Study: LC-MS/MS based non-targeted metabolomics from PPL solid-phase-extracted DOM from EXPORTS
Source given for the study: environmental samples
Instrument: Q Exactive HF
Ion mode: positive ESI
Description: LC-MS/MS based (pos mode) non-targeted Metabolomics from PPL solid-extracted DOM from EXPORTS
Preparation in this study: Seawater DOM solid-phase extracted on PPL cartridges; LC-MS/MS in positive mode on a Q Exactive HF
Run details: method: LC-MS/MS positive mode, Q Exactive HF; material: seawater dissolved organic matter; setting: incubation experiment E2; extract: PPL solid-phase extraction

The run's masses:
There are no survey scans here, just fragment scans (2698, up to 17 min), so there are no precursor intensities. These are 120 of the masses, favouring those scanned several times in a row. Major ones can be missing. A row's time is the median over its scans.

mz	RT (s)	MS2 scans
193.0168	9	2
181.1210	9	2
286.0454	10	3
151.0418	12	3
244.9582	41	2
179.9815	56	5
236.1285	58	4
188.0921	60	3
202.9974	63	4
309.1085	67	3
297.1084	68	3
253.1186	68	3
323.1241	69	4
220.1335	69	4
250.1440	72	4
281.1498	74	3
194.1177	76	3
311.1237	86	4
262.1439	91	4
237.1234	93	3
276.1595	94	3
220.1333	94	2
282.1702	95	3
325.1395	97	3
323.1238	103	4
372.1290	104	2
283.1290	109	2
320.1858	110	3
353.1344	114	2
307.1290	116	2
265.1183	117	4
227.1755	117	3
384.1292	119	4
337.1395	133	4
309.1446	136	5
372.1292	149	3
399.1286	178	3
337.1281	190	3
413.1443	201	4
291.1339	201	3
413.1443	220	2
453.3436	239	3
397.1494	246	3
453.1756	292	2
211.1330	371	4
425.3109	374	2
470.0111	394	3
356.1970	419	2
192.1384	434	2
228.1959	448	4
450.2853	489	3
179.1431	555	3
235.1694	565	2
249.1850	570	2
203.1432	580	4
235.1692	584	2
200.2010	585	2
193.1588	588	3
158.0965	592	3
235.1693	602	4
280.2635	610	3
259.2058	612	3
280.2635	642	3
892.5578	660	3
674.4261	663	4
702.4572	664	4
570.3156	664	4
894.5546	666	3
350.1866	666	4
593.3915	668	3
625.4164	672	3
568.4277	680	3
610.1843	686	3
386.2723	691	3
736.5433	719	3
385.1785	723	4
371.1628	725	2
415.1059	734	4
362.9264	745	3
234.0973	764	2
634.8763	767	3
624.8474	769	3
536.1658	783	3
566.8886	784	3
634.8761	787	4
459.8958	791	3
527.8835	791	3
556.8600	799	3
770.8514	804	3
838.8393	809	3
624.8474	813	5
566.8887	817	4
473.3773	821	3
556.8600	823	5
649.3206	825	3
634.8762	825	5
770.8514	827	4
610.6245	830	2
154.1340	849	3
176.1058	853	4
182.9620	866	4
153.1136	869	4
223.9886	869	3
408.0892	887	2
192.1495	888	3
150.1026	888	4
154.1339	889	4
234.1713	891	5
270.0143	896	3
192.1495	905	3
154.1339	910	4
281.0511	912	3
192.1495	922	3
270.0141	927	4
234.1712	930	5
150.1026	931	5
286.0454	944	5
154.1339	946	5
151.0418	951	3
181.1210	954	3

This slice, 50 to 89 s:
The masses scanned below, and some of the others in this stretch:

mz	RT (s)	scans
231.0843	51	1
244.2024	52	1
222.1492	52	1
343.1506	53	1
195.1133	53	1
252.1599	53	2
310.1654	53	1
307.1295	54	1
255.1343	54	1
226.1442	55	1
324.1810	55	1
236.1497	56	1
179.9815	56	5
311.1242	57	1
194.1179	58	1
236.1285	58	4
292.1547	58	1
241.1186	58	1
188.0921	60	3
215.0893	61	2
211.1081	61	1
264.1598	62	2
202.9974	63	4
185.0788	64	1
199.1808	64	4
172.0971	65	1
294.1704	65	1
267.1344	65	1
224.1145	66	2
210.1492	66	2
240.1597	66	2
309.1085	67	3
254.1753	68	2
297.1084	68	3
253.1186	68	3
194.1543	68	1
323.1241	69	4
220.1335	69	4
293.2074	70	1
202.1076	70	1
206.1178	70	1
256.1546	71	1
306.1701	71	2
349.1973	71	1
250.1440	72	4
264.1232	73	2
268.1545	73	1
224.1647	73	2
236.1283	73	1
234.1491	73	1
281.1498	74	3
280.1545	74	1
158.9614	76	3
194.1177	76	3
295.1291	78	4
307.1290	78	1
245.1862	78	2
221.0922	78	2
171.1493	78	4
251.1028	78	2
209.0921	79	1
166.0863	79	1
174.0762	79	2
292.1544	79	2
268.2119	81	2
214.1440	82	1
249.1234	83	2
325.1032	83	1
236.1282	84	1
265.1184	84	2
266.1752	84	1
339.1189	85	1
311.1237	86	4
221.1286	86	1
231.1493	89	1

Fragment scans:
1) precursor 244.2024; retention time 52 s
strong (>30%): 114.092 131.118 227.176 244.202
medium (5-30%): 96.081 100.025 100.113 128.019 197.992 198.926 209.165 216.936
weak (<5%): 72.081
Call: Ion formula C12H26N3O2+; adduct and structure open.
Annotated peaks: 244.202 = C12H26N3O2+ precursor; 227.176 = C12H23N2O2+; 209.165 = C12H21N2O+; 131.118 = C6H15N2O+; 114.092 = C6H12NO+; 100.113 = C6H14N+; 96.081 = C6H10N+; 72.081 = C4H10N+

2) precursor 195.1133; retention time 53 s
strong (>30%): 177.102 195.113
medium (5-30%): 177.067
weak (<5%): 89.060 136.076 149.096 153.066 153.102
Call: Ion formula C10H15N2O2+; adduct and structure open.
Annotated peaks: 195.113 = C10H15N2O2+ precursor; 177.102 = C10H13N2O+; 153.102 = C8H13N2O+; 153.066 = C7H9N2O2+; 136.076 = C8H10NO+
Candidates for C10H14N2O2 [M+H]+, with the chance of each: Laccarin, CC(O)=C1C(O)=NC2C1=NCCC2C 0.11; none of these 0.89

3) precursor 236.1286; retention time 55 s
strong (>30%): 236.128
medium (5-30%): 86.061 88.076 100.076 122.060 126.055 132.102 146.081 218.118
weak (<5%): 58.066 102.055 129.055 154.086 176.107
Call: Ion formula C13H18NO3+; adduct and structure open.
Annotated peaks: 236.128 = C13H18NO3+ precursor; 218.118 = C13H16NO2+; 176.107 = C11H14NO+; 154.086 = C8H12NO2+; 146.081 = C6H12NO3+; 132.102 = C6H14NO2+; 129.055 = C6H9O3+; 126.055 = C6H8NO2+; 122.060 = C7H8NO+; 102.055 = C4H8NO2+; 100.076 = C5H10NO+; 88.076 = C4H10NO+; 86.061 = C4H8NO+; 58.066 = C3H8N+

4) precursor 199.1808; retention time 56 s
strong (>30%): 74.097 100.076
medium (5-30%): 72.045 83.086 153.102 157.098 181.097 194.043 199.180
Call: Ion C11H23N2O+, likely [M+H]+ of C11H22N2O; structure open.
Annotated peaks: 199.180 = C11H23N2O+ precursor; 100.076 = C5H10NO+; 83.086 = C6H11+; 74.097 = C4H12N+; 72.045 = C3H6NO+
Candidates for C11H22N2O [M+H]+, with the chance of each: 3-cyclohexyl-1,1-diethylurea, CCN(CC)C(=O)NC1CCCCC1 0.20; none of these 0.80

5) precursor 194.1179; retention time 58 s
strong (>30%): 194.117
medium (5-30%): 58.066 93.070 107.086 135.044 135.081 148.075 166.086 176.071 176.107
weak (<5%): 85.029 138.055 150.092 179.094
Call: Ion formula C11H16NO2+; adduct and structure open.
Annotated peaks: 194.117 = C11H16NO2+ precursor; 179.094 = C10H13NO2+•; 176.107 = C11H14NO+; 166.086 = C9H12NO2+; 150.092 = C9H12NO+; 148.075 = C9H10NO+; 138.055 = C7H8NO2+; 135.081 = C9H11O+; 135.044 = C8H7O2+; 107.086 = C8H11+; 93.070 = C7H9+; 85.029 = C4H5O2+; 58.066 = C3H8N+
Candidates for C11H15NO2 [M+H]+, with the chance of each: 3,4-Methylenedioxy-N-methylamphetamine (MDMA), CNC(C)Cc1ccc2c(c1)OCO2 0.17; none of these 0.83

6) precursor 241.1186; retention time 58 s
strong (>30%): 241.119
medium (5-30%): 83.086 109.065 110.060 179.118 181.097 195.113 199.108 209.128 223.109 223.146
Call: Ion formula C11H17N2O4+; adduct and structure open.
Annotated peaks: 241.119 = C11H17N2O4+ precursor; 223.109 = C11H15N2O3+; 199.108 = C9H15N2O3+; 195.113 = C10H15N2O2+; 181.097 = C9H13N2O2+; 179.118 = C10H15N2O+; 110.060 = C6H8NO+; 109.065 = C7H9O+; 83.086 = C6H11+
Candidates for C11H16N2O4 [M+H]+, with the chance of each: Matsudipeptide A, CC1OOC(C)N2C(=O)C3CCCN3C(=O)C12 0.31; 2-(1-cyclohexyl-2,5-dioxoimidazolidin-4-yl)acetic acid, O=C(O)CC1NC(=O)N(C2CCCCC2)C1=O 0.05; 3-(2,4-dioxo-1,3-diazaspiro[4.5]decan-3-yl)propanoic acid, O=C(O)CCN1C(=O)NC2(CCCCC2)C1=O 0.04; none of these 0.60

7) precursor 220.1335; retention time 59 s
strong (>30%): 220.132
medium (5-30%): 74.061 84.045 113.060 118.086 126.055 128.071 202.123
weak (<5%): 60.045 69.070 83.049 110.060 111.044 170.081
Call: Tentative composition C13H18NO2+.
Annotated peaks: 220.132 = C13H18NO2+ precursor; 202.123 = C13H16NO+; 128.071 = C6H10NO2+; 126.055 = C6H8NO2+; 118.086 = C5H12NO2+; 113.060 = C6H9O2+; 111.044 = C6H7O2+; 110.060 = C6H8NO+; 84.045 = C4H6NO+; 83.049 = C5H7O+; 74.061 = C3H8NO+; 69.070 = C5H9+; 60.045 = C2H6NO+

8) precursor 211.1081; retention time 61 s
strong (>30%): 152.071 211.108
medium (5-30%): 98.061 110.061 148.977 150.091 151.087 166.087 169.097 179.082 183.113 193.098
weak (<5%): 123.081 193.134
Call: Ion formula C10H15N2O3+; adduct and structure open.
Annotated peaks: 211.108 = C10H15N2O3+ precursor; 193.098 = C10H13N2O2+; 183.113 = C9H15N2O2+; 179.082 = C9H11N2O2+; 169.097 = C8H13N2O2+; 166.087 = C9H12NO2+; 152.071 = C8H10NO2+; 151.087 = C8H11N2O+; 150.091 = C9H12NO+; 123.081 = C8H11O+; 110.061 = C6H8NO+; 98.061 = C5H8NO+

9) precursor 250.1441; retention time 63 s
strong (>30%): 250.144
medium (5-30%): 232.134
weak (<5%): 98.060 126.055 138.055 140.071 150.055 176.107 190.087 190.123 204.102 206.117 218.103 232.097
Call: Ion formula C14H20NO3+; adduct and structure open.
Annotated peaks: 250.144 = C14H20NO3+ precursor; 232.134 = C14H18NO2+; 204.102 = C12H14NO2+; 190.123 = C12H16NO+; 190.087 = C11H12NO2+; 176.107 = C11H14NO+; 150.055 = C8H8NO2+; 140.071 = C7H10NO2+; 138.055 = C7H8NO2+; 126.055 = C6H8NO2+; 98.060 = C5H8NO+

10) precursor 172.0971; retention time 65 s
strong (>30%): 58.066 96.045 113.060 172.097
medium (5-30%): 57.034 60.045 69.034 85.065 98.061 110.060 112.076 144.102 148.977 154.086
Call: Ion formula C8H14NO3+; adduct and structure open.
Annotated peaks: 172.097 = C8H14NO3+ precursor; 154.086 = C8H12NO2+; 144.102 = C7H14NO2+; 113.060 = C6H9O2+; 112.076 = C6H10NO+; 110.060 = C6H8NO+; 98.061 = C5H8NO+; 96.045 = C5H6NO+; 85.065 = C5H9O+; 69.034 = C4H5O+; 60.045 = C2H6NO+; 58.066 = C3H8N+; 57.034 = C3H5O+

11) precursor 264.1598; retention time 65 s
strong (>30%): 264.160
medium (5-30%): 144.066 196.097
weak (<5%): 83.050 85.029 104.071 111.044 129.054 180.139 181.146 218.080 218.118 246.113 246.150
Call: Ion formula C15H22NO3+; adduct and structure open.
Annotated peaks: 264.160 = C15H22NO3+ precursor; 246.150 = C15H20NO2+; 218.118 = C13H16NO2+; 196.097 = C10H14NO3+; 180.139 = C11H18NO+; 144.066 = C6H10NO3+; 129.054 = C6H9O3+; 111.044 = C6H7O2+; 104.071 = C4H10NO2+; 85.029 = C4H5O2+; 83.050 = C5H7O+

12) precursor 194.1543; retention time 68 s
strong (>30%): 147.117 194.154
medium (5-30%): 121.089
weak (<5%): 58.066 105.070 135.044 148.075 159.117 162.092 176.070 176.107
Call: Ion formula C12H20NO+; adduct and structure open.
Annotated peaks: 194.154 = C12H20NO+ precursor; 159.117 = C12H15+; 147.117 = C11H15+; 121.089 = C8H11N+•; 105.070 = C8H9+; 58.066 = C3H8N+

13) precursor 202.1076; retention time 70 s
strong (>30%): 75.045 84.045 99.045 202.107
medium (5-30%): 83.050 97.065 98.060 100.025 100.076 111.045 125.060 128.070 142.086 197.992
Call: Ion formula C9H16NO4+; adduct and structure open.
Annotated peaks: 202.107 = C9H16NO4+ precursor; 142.086 = C7H12NO2+; 128.070 = C6H10NO2+; 125.060 = C7H9O2+; 111.045 = C6H7O2+; 100.076 = C5H10NO+; 99.045 = C5H7O2+; 98.060 = C5H8NO+; 97.065 = C6H9O+; 84.045 = C4H6NO+; 83.050 = C5H7O+; 75.045 = C3H7O2+

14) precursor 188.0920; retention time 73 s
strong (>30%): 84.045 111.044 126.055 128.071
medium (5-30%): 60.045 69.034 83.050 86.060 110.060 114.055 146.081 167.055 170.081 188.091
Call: Ion formula C8H14NO4+; adduct and structure open.
Annotated peaks: 188.091 = C8H14NO4+ precursor; 170.081 = C8H12NO3+; 146.081 = C6H12NO3+; 128.071 = C6H10NO2+; 126.055 = C6H8NO2+; 114.055 = C5H8NO2+; 111.044 = C6H7O2+; 110.060 = C6H8NO+; 86.060 = C4H8NO+; 84.045 = C4H6NO+; 83.050 = C5H7O+; 69.034 = C4H5O+; 60.045 = C2H6NO+

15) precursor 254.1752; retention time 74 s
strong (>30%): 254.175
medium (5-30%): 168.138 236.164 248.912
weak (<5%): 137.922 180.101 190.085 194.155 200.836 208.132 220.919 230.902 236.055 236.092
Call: Ion formula C14H24NO3+; adduct and structure open. This ion alone may not settle the call.

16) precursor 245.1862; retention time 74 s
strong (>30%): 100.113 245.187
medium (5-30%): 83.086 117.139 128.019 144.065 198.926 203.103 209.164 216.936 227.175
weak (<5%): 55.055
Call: Ion C12H25N2O3+, likely [M+H]+ of C12H24N2O3; structure open. A better scan would help confirm this.
Annotated peaks: 245.187 = C12H25N2O3+ precursor; 144.065 = C6H10NO3+; 117.139 = C6H17N2+; 100.113 = C6H14N+; 83.086 = C6H11+; 55.055 = C4H7+
Candidates for C12H24N2O3 [M+H]+, with the chance of each: 6-(6-aminohexylamino)-6-oxohexanoic acid, NCCCCCCNC(=O)CCCCC(=O)O (in silico) 0.17; none of these 0.83

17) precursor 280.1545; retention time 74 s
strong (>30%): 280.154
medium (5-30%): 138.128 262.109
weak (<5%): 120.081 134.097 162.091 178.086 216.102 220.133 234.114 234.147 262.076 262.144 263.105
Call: Ion formula C15H22NO4+; adduct and structure open.
Annotated peaks: 280.154 = C15H22NO4+ precursor; 262.144 = C15H20NO3+; 234.114 = C13H16NO3+; 216.102 = C13H14NO2+; 138.128 = C9H16N+; 134.097 = C9H12N+; 120.081 = C8H10N+

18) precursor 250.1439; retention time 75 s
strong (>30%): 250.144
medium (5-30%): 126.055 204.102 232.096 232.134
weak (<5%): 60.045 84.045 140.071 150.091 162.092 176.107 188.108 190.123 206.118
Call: Ion formula C14H20NO3+; adduct and structure open.
Annotated peaks: 250.144 = C14H20NO3+ precursor; 232.134 = C14H18NO2+; 206.118 = C12H16NO2+; 204.102 = C12H14NO2+; 190.123 = C12H16NO+; 188.108 = C12H14NO+; 176.107 = C11H14NO+; 162.092 = C10H12NO+; 150.091 = C9H12NO+; 140.071 = C7H10NO2+; 126.055 = C6H8NO2+; 84.045 = C4H6NO+; 60.045 = C2H6NO+

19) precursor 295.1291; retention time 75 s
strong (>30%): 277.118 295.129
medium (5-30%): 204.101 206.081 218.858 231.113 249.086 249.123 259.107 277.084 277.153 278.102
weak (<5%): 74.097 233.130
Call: Ion C14H19N2O5+, likely [M+H]+ of C14H18N2O5; structure open.

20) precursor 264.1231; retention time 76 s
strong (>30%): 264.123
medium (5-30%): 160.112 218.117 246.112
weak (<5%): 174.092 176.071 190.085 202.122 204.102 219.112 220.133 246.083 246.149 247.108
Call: Ion formula C14H18NO4+; adduct and structure open. A better scan would help confirm this.

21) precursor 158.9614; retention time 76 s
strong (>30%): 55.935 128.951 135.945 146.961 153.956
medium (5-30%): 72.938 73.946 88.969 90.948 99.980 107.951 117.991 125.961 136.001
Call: Reads as salt cluster ion.

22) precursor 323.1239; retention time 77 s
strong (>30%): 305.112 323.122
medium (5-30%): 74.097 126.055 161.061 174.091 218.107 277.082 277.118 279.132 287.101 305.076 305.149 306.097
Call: Mass differences fit NH3 to 306.097, C2H6O to 277.082. Small ions: 126.055 C6H8NO2+, 74.097 C4H12N+.

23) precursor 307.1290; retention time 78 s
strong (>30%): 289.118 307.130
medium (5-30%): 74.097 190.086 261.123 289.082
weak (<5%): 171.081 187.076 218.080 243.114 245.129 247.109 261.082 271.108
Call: Tentative composition C15H19N2O5+.

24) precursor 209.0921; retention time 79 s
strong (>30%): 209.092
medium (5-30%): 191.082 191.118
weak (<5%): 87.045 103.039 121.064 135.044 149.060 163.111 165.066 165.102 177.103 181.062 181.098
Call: Ion formula C10H13N2O3+; adduct and structure open.
Annotated peaks: 209.092 = C10H13N2O3+ precursor; 191.082 = C10H11N2O2+; 181.098 = C9H13N2O2+; 181.062 = C8H9N2O3+; 165.066 = C8H9N2O2+; 149.060 = C9H9O2+; 135.044 = C8H7O2+; 121.064 = C8H9O+; 103.039 = C4H7O3+; 87.045 = C4H7O2+
Candidates for C10H12N2O3 [M+H]+, with the chance of each: Allobarbital, C=CCC1(CC=C)C(=O)NC(=O)NC1=O 0.36; none of these 0.64

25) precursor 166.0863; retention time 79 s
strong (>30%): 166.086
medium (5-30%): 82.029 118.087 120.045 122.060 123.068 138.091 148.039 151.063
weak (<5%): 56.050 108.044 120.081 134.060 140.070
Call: Ion formula C9H12NO2+; adduct and structure open.
Annotated peaks: 166.086 = C9H12NO2+ precursor; 151.063 = C8H9NO2+•; 140.070 = C7H10NO2+; 138.091 = C8H12NO+; 134.060 = C8H8NO+; 123.068 = C7H9NO+•; 122.060 = C7H8NO+; 120.081 = C8H10N+; 120.045 = C7H6NO+; 108.044 = C6H6NO+; 82.029 = C4H4NO+; 56.050 = C3H6N+

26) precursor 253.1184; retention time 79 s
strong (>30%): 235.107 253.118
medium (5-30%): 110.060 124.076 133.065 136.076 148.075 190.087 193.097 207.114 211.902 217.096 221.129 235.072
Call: Ion formula C12H17N2O4+; adduct and structure open.

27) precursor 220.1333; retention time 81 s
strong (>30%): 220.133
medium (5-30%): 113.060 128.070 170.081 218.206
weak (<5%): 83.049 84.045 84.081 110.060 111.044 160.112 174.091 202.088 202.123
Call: Tentative composition C13H18NO2+.
Annotated peaks: 220.133 = C13H18NO2+ precursor; 202.123 = C13H16NO+; 174.091 = C11H12NO+; 160.112 = C11H14N+; 128.070 = C6H10NO2+; 113.060 = C6H9O2+; 111.044 = C6H7O2+; 110.060 = C6H8NO+; 84.081 = C5H10N+; 84.045 = C4H6NO+; 83.049 = C5H7O+

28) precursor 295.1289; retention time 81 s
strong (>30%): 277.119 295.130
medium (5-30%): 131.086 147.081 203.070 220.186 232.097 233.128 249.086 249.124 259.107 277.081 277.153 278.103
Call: Ion C14H19N2O5+, likely [M+H]+ of C14H18N2O5; structure open.
Annotated peaks: 295.130 = C14H19N2O5+ precursor; 278.103 = C14H16NO5+; 277.119 = C14H17N2O4+; 249.124 = C13H17N2O3+; 232.097 = C13H14NO3+; 203.070 = C12H11O3+; 147.081 = C10H11O+; 131.086 = C10H11+

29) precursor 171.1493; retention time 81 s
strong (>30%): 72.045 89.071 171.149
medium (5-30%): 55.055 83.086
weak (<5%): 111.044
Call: Ion C9H19N2O+, likely [M+H]+ of C9H18N2O; structure open.
Annotated peaks: 171.149 = C9H19N2O+ precursor; 89.071 = C3H9N2O+; 83.086 = C6H11+; 72.045 = C3H6NO+; 55.055 = C4H7+
Candidates for C9H18N2O [M+H]+, with the chance of each: 3-Cyclohexyl-1,1-dimethylurea, CN(C)C(=O)NC1CCCCC1 0.14; none of these 0.86

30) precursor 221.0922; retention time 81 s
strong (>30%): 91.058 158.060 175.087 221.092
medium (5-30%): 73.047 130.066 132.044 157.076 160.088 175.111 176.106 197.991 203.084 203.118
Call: Tentatively Oxindolylalanine, NC(CC1C(=O)Nc2ccccc21)C(=O)O (C11H12N2O3, [M+H]+). A better scan would help confirm this.
Annotated peaks: 221.092 = C11H13N2O3+ precursor; 175.087 = C10H11N2O+; 158.060 = C10H8NO+; 157.076 = C10H9N2+; 132.044 = C8H6NO+; 130.066 = C9H8N+
Candidates for C11H12N2O3 [M+H]+, with the chance of each: Oxindolylalanine, NC(CC1C(=O)Nc2ccccc21)C(=O)O 0.59; O=C(O)C1CC2c3ccccc3NOC2N1 0.04; 2-(3-amino-2-oxo-3,4-dihydro-1H-quinolin-4-yl)acetic acid, NC1C(=O)Nc2ccccc2C1CC(=O)O 0.03; O=C(O)C1CC2(O)c3ccccc3NC2N1 0.03; none of these 0.31

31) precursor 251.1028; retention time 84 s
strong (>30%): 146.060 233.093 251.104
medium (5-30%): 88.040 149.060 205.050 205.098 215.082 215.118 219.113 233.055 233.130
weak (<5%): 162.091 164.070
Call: Ion formula C12H15N2O4+; adduct and structure open.
Annotated peaks: 251.104 = C12H15N2O4+ precursor; 233.093 = C12H13N2O3+; 215.082 = C12H11N2O2+; 205.098 = C11H13N2O2+; 205.050 = C11H9O4+; 164.070 = C9H10NO2+; 162.091 = C10H12NO+; 149.060 = C9H9O2+; 146.060 = C9H8NO+; 88.040 = C3H6NO2+

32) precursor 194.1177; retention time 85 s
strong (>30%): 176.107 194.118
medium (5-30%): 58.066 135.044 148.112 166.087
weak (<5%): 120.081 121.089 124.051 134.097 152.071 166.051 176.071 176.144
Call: Ion formula C11H16NO2+; adduct and structure open.
Annotated peaks: 194.118 = C11H16NO2+ precursor; 176.107 = C11H14NO+; 166.087 = C9H12NO2+; 152.071 = C8H10NO2+; 148.112 = C10H14N+; 135.044 = C8H7O2+; 134.097 = C9H12N+; 121.089 = C8H11N+•; 120.081 = C8H10N+; 58.066 = C3H8N+

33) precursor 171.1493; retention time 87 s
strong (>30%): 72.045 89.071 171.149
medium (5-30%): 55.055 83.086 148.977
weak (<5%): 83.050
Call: Ion C9H19N2O+, likely [M+H]+ of C9H18N2O; structure open.
Annotated peaks: 171.149 = C9H19N2O+ precursor; 89.071 = C3H9N2O+; 83.086 = C6H11+; 83.050 = C5H7O+; 72.045 = C3H6NO+; 55.055 = C4H7+
Candidates for C9H18N2O [M+H]+, with the chance of each: 3-Cyclohexyl-1,1-dimethylurea, CN(C)C(=O)NC1CCCCC1 0.14; none of these 0.86

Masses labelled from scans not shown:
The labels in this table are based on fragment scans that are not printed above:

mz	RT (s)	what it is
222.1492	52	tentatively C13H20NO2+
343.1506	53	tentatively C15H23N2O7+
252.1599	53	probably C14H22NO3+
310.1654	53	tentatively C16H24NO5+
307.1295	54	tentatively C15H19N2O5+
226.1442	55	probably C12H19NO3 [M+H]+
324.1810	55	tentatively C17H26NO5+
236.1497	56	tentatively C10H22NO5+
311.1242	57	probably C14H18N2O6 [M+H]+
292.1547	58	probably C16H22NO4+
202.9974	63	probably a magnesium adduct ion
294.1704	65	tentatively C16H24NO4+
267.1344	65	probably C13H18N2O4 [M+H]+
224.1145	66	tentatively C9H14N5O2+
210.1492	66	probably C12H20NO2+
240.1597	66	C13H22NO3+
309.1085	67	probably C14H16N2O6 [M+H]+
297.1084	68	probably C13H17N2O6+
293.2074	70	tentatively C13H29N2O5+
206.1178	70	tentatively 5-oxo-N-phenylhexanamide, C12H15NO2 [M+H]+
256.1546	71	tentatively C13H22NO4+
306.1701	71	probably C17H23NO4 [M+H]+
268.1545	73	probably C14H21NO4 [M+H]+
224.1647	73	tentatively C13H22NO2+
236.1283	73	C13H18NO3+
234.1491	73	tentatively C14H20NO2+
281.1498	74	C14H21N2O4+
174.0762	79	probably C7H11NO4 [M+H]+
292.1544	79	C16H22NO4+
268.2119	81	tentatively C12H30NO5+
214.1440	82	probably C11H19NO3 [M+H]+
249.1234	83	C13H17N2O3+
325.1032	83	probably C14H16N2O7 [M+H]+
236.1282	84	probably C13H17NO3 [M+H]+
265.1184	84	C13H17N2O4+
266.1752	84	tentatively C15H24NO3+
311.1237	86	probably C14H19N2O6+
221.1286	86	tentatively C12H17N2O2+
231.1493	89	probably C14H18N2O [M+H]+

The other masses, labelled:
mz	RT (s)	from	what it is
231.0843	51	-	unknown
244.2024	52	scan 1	C12H26N3O2+
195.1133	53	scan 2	C10H15N2O2+
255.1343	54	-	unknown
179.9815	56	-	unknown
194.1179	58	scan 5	C11H16NO2+
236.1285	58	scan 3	C13H18NO3+
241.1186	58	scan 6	C11H17N2O4+
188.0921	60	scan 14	C8H14NO4+
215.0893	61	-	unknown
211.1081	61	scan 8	C10H15N2O3+
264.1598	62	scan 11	C15H22NO3+
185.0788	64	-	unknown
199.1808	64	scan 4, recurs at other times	probably C11H22N2O [M+H]+ (perhaps background, or a peak's tail)
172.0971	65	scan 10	C8H14NO3+
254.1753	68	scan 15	probably C14H24NO3+
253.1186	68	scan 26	probably C12H17N2O4+
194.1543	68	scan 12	C12H20NO+
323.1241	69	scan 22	unknown
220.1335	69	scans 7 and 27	tentatively C13H18NO2+
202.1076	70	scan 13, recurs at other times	C9H16NO4+ (perhaps background, or a peak's tail)
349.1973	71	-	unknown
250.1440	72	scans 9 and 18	C14H20NO3+
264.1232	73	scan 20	probably C14H18NO4+
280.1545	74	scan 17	C15H22NO4+
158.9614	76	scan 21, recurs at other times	probably a salt cluster ion (perhaps background, or a peak's tail)
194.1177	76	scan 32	C11H16NO2+
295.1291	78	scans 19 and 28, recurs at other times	probably C14H18N2O5 [M+H]+ (perhaps background, or a peak's tail)
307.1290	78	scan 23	tentatively C15H19N2O5+
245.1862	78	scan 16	probably C12H24N2O3 [M+H]+
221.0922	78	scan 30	tentatively Oxindolylalanine, C11H12N2O3 [M+H]+
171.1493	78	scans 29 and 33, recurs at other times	probably C9H18N2O [M+H]+ (perhaps background, or a peak's tail)
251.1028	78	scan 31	C12H15N2O4+
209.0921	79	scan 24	C10H13N2O3+
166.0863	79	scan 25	C9H12NO2+
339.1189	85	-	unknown